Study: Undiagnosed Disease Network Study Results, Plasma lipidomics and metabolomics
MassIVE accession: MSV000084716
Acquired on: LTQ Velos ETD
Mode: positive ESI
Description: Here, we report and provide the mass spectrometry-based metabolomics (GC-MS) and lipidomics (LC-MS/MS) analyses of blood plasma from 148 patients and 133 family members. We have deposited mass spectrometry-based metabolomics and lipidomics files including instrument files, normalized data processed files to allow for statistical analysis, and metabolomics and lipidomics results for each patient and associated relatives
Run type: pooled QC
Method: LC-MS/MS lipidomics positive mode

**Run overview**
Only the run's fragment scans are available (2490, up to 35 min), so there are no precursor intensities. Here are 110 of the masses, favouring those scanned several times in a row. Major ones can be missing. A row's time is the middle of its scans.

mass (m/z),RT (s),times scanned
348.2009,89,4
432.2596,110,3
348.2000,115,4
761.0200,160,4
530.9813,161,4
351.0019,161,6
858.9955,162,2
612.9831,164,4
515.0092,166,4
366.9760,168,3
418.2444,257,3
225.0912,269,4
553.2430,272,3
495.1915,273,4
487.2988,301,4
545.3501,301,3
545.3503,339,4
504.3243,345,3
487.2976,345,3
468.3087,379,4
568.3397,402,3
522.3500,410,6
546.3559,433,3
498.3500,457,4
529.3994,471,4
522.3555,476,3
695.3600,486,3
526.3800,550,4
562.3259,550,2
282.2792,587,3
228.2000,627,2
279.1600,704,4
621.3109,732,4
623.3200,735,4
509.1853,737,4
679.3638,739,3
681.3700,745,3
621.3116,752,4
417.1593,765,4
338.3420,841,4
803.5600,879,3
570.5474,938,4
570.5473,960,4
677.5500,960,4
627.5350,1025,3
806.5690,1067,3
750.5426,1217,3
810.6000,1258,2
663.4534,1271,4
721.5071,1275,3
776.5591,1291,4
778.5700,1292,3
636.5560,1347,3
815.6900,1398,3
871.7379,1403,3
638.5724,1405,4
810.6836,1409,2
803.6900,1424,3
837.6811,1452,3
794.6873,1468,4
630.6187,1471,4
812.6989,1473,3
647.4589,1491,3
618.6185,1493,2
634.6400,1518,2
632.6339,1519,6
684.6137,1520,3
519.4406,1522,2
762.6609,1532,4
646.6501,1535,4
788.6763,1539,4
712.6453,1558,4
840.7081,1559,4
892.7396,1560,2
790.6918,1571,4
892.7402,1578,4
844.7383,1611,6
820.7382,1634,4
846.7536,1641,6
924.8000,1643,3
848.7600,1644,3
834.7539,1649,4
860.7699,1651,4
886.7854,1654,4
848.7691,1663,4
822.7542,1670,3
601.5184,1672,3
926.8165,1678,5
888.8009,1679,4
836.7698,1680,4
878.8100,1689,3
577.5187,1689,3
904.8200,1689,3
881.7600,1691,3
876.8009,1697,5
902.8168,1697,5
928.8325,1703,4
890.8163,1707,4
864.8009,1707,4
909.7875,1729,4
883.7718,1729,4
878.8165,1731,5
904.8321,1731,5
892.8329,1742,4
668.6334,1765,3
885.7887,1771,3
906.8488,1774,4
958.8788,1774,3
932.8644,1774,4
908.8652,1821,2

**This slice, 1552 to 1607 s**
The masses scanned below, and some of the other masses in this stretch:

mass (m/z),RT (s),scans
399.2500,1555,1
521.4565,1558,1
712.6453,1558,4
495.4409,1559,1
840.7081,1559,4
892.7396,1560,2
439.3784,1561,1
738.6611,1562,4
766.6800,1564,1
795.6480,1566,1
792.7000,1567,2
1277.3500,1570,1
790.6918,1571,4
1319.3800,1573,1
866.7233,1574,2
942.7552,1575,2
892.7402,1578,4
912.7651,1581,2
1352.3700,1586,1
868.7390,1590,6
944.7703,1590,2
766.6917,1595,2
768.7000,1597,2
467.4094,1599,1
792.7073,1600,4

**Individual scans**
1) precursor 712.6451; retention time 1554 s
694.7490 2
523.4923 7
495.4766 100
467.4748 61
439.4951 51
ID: Tentative composition C43H86NO6+.

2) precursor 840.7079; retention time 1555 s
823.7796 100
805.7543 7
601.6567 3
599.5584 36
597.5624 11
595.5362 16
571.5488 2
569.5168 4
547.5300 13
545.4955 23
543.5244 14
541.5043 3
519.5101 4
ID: Tentative composition C53H94NO6+.
Peak formulas, by exact mass:
- 545.4955: C36H65O3+
- 595.5362: C40H69NO2+•
- 597.5624: C41H73O2+
- 599.5584: C37H75O5+

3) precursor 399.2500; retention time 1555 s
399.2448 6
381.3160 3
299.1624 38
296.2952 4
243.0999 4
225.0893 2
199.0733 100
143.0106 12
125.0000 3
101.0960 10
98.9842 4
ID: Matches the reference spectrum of Tri(butoxyethyl)phosphate. Formula C18H39O7P, ion [M+H]+, structure CCCCOCCOP(=O)(OCCOCCCC)OCCOCCCC. (Organic acids and derivatives / Organic phosphoric acids and derivatives).
Peak formulas, by exact mass:
- 98.9842: H4O4P+
- 101.0960: C6H13O+ from *CCOCCCC
- 125.0000: C2H6O4P+
- 143.0106: C2H8O5P+
- 199.0733: C6H16O5P+
- 225.0893: C8H18O5P+
- 243.0999: C8H20O6P+
- 299.1624: C12H28O6P+ from *OP(=O)(OCCOCCCC)OCCOCCCC

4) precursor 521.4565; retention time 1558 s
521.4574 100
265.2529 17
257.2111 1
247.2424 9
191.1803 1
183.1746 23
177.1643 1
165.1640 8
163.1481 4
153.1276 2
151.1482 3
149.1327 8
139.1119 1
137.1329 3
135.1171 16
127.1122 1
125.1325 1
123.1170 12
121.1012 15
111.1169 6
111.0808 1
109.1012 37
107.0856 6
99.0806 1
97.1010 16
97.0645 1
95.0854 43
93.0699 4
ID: The ion is C33H61O4+. Class: Glycerolipids.
Peak formulas, by exact mass:
- 93.0699: C7H9+
- 95.0854: C7H11+
- 97.1010: C7H13+
- 107.0856: C8H11+
- 109.1012: C8H13+
- 111.1169: C8H15+
- 121.1012: C9H13+
- 123.1170: C9H15+
- 135.1171: C10H15+
- 137.1329: C10H17+
- 149.1327: C11H17+
- 151.1482: C11H19+
- 153.1276: C10H17O+
- 163.1481: C12H19+
- 165.1640: C12H21+
- 183.1746: C12H23O+
- 247.2424: C18H31+
- 265.2529: C18H33O+
- 521.4574: C33H61O4+ precursor

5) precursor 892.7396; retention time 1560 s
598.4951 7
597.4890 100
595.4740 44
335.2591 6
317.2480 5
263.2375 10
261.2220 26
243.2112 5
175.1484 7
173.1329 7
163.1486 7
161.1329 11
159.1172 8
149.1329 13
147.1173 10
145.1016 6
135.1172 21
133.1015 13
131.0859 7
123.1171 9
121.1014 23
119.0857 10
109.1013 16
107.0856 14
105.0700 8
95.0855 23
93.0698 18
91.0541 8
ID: Lipid: TG 54:8 (C57H94O6, [M+NH4]+). Only the total of carbons and double bonds is known.
Peak formulas, by exact mass:
- 91.0541: C7H7+
- 93.0698: C7H9+
- 95.0855: C7H11+
- 105.0700: C8H9+
- 107.0856: C8H11+
- 109.1013: C8H13+
- 119.0857: C9H11+
- 121.1014: C9H13+
- 123.1171: C9H15+
- 131.0859: C10H11+
- 133.1015: C10H13+
- 135.1172: C10H15+
- 145.1016: C11H13+
- 147.1173: C11H15+
- 149.1329: C11H17+
- 159.1172: C12H15+
- 161.1329: C12H17+
- 163.1486: C12H19+
- 173.1329: C13H17+
- 175.1484: C13H19+
- 243.2112: C18H27+
- 261.2220: C18H29O+
- 263.2375: C18H31O+
- 317.2480: C21H33O2+
- 335.2591: C21H35O3+
- 595.4740: C39H63O4+
- 597.4890: C39H65O4+

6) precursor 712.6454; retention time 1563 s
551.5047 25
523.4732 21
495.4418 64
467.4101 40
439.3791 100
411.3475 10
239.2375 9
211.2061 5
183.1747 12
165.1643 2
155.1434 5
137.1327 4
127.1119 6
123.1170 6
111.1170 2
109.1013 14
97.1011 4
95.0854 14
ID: [M+NH4]+ of TG 40:0, C43H82O6 (rule-based lipid annotation).
Peak formulas, by exact mass:
- 95.0854: C7H11+
- 109.1013: C8H13+
- 123.1170: C9H15+
- 127.1119: C8H15O+
- 155.1434: C10H19O+
- 183.1747: C12H23O+
- 211.2061: C14H27O+
- 239.2375: C16H31O+
- 411.3475: C25H47O4+
- 439.3791: C27H51O4+
- 467.4101: C29H55O4+
- 495.4418: C31H59O4+
- 523.4732: C33H63O4+
- 551.5047: C35H67O4+

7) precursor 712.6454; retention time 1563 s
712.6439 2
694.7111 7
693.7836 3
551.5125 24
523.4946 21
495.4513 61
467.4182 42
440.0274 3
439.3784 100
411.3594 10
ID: Tentative composition C43H86NO6+. A better scan would help confirm this.

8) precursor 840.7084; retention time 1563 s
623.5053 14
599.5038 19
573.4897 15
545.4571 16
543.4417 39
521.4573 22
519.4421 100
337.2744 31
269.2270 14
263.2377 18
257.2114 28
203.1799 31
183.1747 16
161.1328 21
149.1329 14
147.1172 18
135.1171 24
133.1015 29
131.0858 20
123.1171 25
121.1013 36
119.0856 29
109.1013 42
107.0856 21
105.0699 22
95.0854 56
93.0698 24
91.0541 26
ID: [M+NH4]+ of TG 50:6, C53H90O6 (rule-based lipid annotation).
Peak formulas, by exact mass:
- 91.0541: C7H7+
- 93.0698: C7H9+
- 95.0854: C7H11+
- 105.0699: C8H9+
- 107.0856: C8H11+
- 109.1013: C8H13+
- 119.0856: C9H11+
- 121.1013: C9H13+
- 123.1171: C9H15+
- 131.0858: C10H11+
- 133.1015: C10H13+
- 135.1171: C10H15+
- 147.1172: C11H15+
- 149.1329: C11H17+
- 161.1328: C12H17+
- 183.1747: C12H23O+
- 203.1799: C15H23+
- 257.2114: C15H29O3+
- 263.2377: C18H31O+
- 269.2270: C20H29+
- 337.2744: C21H37O3+
- 519.4421: C33H59O4+
- 521.4573: C33H61O4+
- 543.4417: C35H59O4+
- 545.4571: C35H61O4+
- 573.4897: C37H65O4+
- 599.5038: C39H67O4+
- 623.5053: C41H67O4+

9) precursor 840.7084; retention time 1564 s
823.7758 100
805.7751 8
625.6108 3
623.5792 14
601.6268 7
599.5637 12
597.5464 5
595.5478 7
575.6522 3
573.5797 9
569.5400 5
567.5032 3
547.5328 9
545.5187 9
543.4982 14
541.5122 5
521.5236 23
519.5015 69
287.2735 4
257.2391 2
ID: The ion is C53H94NO6+. A better scan would help confirm this.

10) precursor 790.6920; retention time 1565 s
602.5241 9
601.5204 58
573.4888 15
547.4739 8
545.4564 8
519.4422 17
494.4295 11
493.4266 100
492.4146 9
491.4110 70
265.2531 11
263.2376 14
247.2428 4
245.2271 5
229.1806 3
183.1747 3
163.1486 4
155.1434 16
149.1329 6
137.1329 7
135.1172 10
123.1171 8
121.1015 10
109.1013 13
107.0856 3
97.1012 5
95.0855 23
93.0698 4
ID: Lipid: TG 46:3 (C49H88O6, [M+NH4]+). Only the total of carbons and double bonds is known.
Peak formulas, by exact mass:
- 95.0855: C7H11+
- 97.1012: C7H13+
- 109.1013: C8H13+
- 121.1015: C9H13+
- 123.1171: C9H15+
- 135.1172: C10H15+
- 137.1329: C10H17+
- 149.1329: C11H17+
- 155.1434: C10H19O+
- 163.1486: C12H19+
- 245.2271: C18H29+
- 247.2428: C18H31+
- 263.2376: C18H31O+
- 265.2531: C18H33O+
- 491.4110: C31H55O4+
- 493.4266: C31H57O4+
- 519.4422: C33H59O4+
- 545.4564: C35H61O4+
- 547.4739: C35H63O4+
- 573.4888: C37H65O4+
- 601.5204: C39H69O4+

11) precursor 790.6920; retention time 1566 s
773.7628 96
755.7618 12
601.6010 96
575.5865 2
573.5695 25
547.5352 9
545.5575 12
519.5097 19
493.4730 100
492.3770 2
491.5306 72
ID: Tentative composition C49H92NO6+.

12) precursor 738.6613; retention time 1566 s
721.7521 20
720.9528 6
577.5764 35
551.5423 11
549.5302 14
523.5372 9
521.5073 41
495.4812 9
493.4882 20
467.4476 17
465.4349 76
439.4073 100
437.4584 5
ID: The ion is C45H88NO6+. A better scan would help confirm this.

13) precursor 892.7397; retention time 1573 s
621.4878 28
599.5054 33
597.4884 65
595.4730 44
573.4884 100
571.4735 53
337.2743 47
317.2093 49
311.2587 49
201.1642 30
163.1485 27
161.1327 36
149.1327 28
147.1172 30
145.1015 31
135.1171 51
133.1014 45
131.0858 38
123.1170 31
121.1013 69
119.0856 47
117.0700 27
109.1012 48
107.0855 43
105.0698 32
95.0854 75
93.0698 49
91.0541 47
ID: triacylglycerol; TG 54:8; C57H94O6; [M+NH4]+.
Peak formulas, by exact mass:
- 91.0541: C7H7+
- 93.0698: C7H9+
- 95.0854: C7H11+
- 105.0698: C8H9+
- 107.0855: C8H11+
- 109.1012: C8H13+
- 117.0700: C9H9+
- 119.0856: C9H11+
- 121.1013: C9H13+
- 123.1170: C9H15+
- 131.0858: C10H11+
- 133.1014: C10H13+
- 135.1171: C10H15+
- 145.1015: C11H13+
- 147.1172: C11H15+
- 149.1327: C11H17+
- 161.1327: C12H17+
- 163.1485: C12H19+
- 201.1642: C15H21+
- 311.2587: C19H35O3+
- 337.2743: C21H37O3+
- 571.4735: C37H63O4+
- 573.4884: C37H65O4+
- 595.4730: C39H63O4+
- 597.4884: C39H65O4+
- 599.5054: C39H67O4+
- 621.4878: C41H65O4+

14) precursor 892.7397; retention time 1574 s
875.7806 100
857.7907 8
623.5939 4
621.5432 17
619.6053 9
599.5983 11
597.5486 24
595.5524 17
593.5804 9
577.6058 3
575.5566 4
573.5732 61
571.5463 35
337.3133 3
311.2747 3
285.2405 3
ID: Tentative composition C57H98NO6+.

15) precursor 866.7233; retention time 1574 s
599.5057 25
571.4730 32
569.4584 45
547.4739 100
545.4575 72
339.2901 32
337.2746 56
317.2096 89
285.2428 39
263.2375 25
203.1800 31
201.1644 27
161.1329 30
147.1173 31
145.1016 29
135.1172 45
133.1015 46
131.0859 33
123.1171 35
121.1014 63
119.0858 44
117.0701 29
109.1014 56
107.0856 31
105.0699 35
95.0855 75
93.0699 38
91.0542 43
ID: Lipid: TG 52:7 (C55H92O6, [M+NH4]+).
Peak formulas, by exact mass:
- 91.0542: C7H7+
- 93.0699: C7H9+
- 95.0855: C7H11+
- 105.0699: C8H9+
- 107.0856: C8H11+
- 109.1014: C8H13+
- 117.0701: C9H9+
- 119.0858: C9H11+
- 121.1014: C9H13+
- 123.1171: C9H15+
- 131.0859: C10H11+
- 133.1015: C10H13+
- 135.1172: C10H15+
- 145.1016: C11H13+
- 147.1173: C11H15+
- 161.1329: C12H17+
- 201.1644: C15H21+
- 203.1800: C15H23+
- 263.2375: C18H31O+
- 285.2428: C17H33O3+
- 337.2746: C21H37O3+
- 339.2901: C21H39O3+
- 545.4575: C35H61O4+
- 547.4739: C35H63O4+
- 569.4584: C37H61O4+
- 571.4730: C37H63O4+
- 599.5057: C39H67O4+

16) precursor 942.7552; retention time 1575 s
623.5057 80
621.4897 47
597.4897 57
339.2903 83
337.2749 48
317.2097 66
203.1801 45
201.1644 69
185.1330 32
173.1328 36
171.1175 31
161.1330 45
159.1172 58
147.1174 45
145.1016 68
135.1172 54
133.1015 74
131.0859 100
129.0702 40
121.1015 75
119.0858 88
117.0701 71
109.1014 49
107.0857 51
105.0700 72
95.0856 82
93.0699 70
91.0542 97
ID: [M+NH4]+ of TG 58:11, C61H96O6 (rule-based lipid annotation).
Peak formulas, by exact mass:
- 91.0542: C7H7+
- 93.0699: C7H9+
- 95.0856: C7H11+
- 105.0700: C8H9+
- 107.0857: C8H11+
- 109.1014: C8H13+
- 117.0701: C9H9+
- 119.0858: C9H11+
- 121.1015: C9H13+
- 129.0702: C10H9+
- 131.0859: C10H11+
- 133.1015: C10H13+
- 135.1172: C10H15+
- 145.1016: C11H13+
- 147.1174: C11H15+
- 159.1172: C12H15+
- 161.1330: C12H17+
- 171.1175: C13H15+
- 173.1328: C13H17+
- 185.1330: C14H17+
- 201.1644: C15H21+
- 203.1801: C15H23+
- 337.2749: C21H37O3+
- 339.2903: C21H39O3+
- 597.4897: C39H65O4+
- 621.4897: C41H65O4+
- 623.5057: C41H67O4+

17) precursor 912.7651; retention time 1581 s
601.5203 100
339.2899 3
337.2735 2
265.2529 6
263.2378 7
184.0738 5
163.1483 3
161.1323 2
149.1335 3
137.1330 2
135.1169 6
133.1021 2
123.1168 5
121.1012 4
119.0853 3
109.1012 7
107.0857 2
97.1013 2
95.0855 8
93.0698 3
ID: Tentative composition C57H102NO7+.
Peak formulas, by exact mass:
- 95.0855: C7H11+
- 109.1012: C8H13+
- 121.1012: C9H13+
- 123.1168: C9H15+
- 135.1169: C10H15+
- 263.2378: C18H31O+
- 265.2529: C18H33O+
- 601.5203: C39H69O4+

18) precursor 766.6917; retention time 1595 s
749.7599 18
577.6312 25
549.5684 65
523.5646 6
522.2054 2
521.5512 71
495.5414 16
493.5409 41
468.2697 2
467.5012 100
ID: The ion is C47H92NO6+. A better scan would help confirm this.

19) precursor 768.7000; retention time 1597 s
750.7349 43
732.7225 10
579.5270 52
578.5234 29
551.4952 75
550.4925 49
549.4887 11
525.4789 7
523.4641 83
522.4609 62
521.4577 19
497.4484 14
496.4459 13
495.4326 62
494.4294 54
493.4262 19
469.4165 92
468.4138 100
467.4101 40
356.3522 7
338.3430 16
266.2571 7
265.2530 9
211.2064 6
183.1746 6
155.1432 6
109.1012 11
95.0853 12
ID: Low-mass fragments fit 109.1012 C8H13+, 95.0853 C7H11+. No formula scored well. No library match.

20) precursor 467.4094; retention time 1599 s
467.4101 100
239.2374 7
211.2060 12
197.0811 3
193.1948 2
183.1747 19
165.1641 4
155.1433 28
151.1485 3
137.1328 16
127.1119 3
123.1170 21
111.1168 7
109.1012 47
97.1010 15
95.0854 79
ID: Tentative composition C29H55O4+. Class: Glycerolipids.
Peak formulas, by exact mass:
- 95.0854: C7H11+
- 97.1010: C7H13+
- 109.1012: C8H13+
- 111.1168: C8H15+
- 123.1170: C9H15+
- 137.1328: C10H17+
- 155.1433: C10H19O+
- 165.1641: C12H21+
- 183.1747: C12H23O+
- 211.2060: C14H27O+
- 239.2374: C16H31O+
- 467.4101: C29H55O4+ precursor

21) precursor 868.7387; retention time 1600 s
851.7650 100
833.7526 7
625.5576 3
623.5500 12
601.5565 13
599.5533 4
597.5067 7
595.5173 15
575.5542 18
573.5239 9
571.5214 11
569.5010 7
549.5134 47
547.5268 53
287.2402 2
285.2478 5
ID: Tentative composition C55H98NO6+.
Peak formulas, by exact mass:
- 547.5268: C40H67+
- 573.5239: C38H69O3+
- 575.5542: C42H71+
- 597.5067: C36H69O6+
- 601.5565: C40H73O3+

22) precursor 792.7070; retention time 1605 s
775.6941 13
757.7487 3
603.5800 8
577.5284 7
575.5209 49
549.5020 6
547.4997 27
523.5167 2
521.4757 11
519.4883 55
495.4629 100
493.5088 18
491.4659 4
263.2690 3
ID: The ion is C49H94NO6+. A better scan would help confirm this.

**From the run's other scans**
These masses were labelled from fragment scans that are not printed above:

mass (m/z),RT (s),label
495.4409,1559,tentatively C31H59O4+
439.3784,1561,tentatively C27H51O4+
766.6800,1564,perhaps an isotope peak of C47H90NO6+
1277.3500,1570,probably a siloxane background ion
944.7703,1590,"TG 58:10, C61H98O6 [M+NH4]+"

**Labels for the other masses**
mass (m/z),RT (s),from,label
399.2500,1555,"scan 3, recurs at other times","putatively Tri(butoxyethyl)phosphate, C18H39O7P [M+H]+, usually a lab contaminant (perhaps background, or a peak's tail)"
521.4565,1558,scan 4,C33H61O4+
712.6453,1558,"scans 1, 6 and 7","TG 40:0, C43H82O6 [M+NH4]+"
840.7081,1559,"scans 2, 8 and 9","TG 50:6, C53H90O6 [M+NH4]+"
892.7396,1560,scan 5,"TG 54:8, C57H94O6 [M+NH4]+"
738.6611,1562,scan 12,probably C45H88NO6+
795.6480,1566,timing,probably [M+Na]+ of the molecule that gives 790.6918 (TG 46:3)
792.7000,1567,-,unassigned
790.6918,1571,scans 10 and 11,"TG 46:3, C49H88O6 [M+NH4]+"
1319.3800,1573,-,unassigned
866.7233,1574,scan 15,"TG 52:7, C55H92O6 [M+NH4]+"
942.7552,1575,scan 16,"TG 58:11, C61H96O6 [M+NH4]+"
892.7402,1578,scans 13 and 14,"TG 54:8, C57H94O6 [M+NH4]+"
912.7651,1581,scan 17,tentatively C57H102NO7+
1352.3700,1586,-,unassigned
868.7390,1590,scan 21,tentatively C55H98NO6+
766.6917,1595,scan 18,probably C47H92NO6+
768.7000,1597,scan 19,unassigned
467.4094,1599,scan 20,tentatively C29H55O4+
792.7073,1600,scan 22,probably C49H94NO6+

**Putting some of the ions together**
- At 1571 s, 2 masses probably come from one molecule, TG 46:3 (C49H88O6): 790.6918 [M+NH4]+ and 795.6480 [M+Na]+.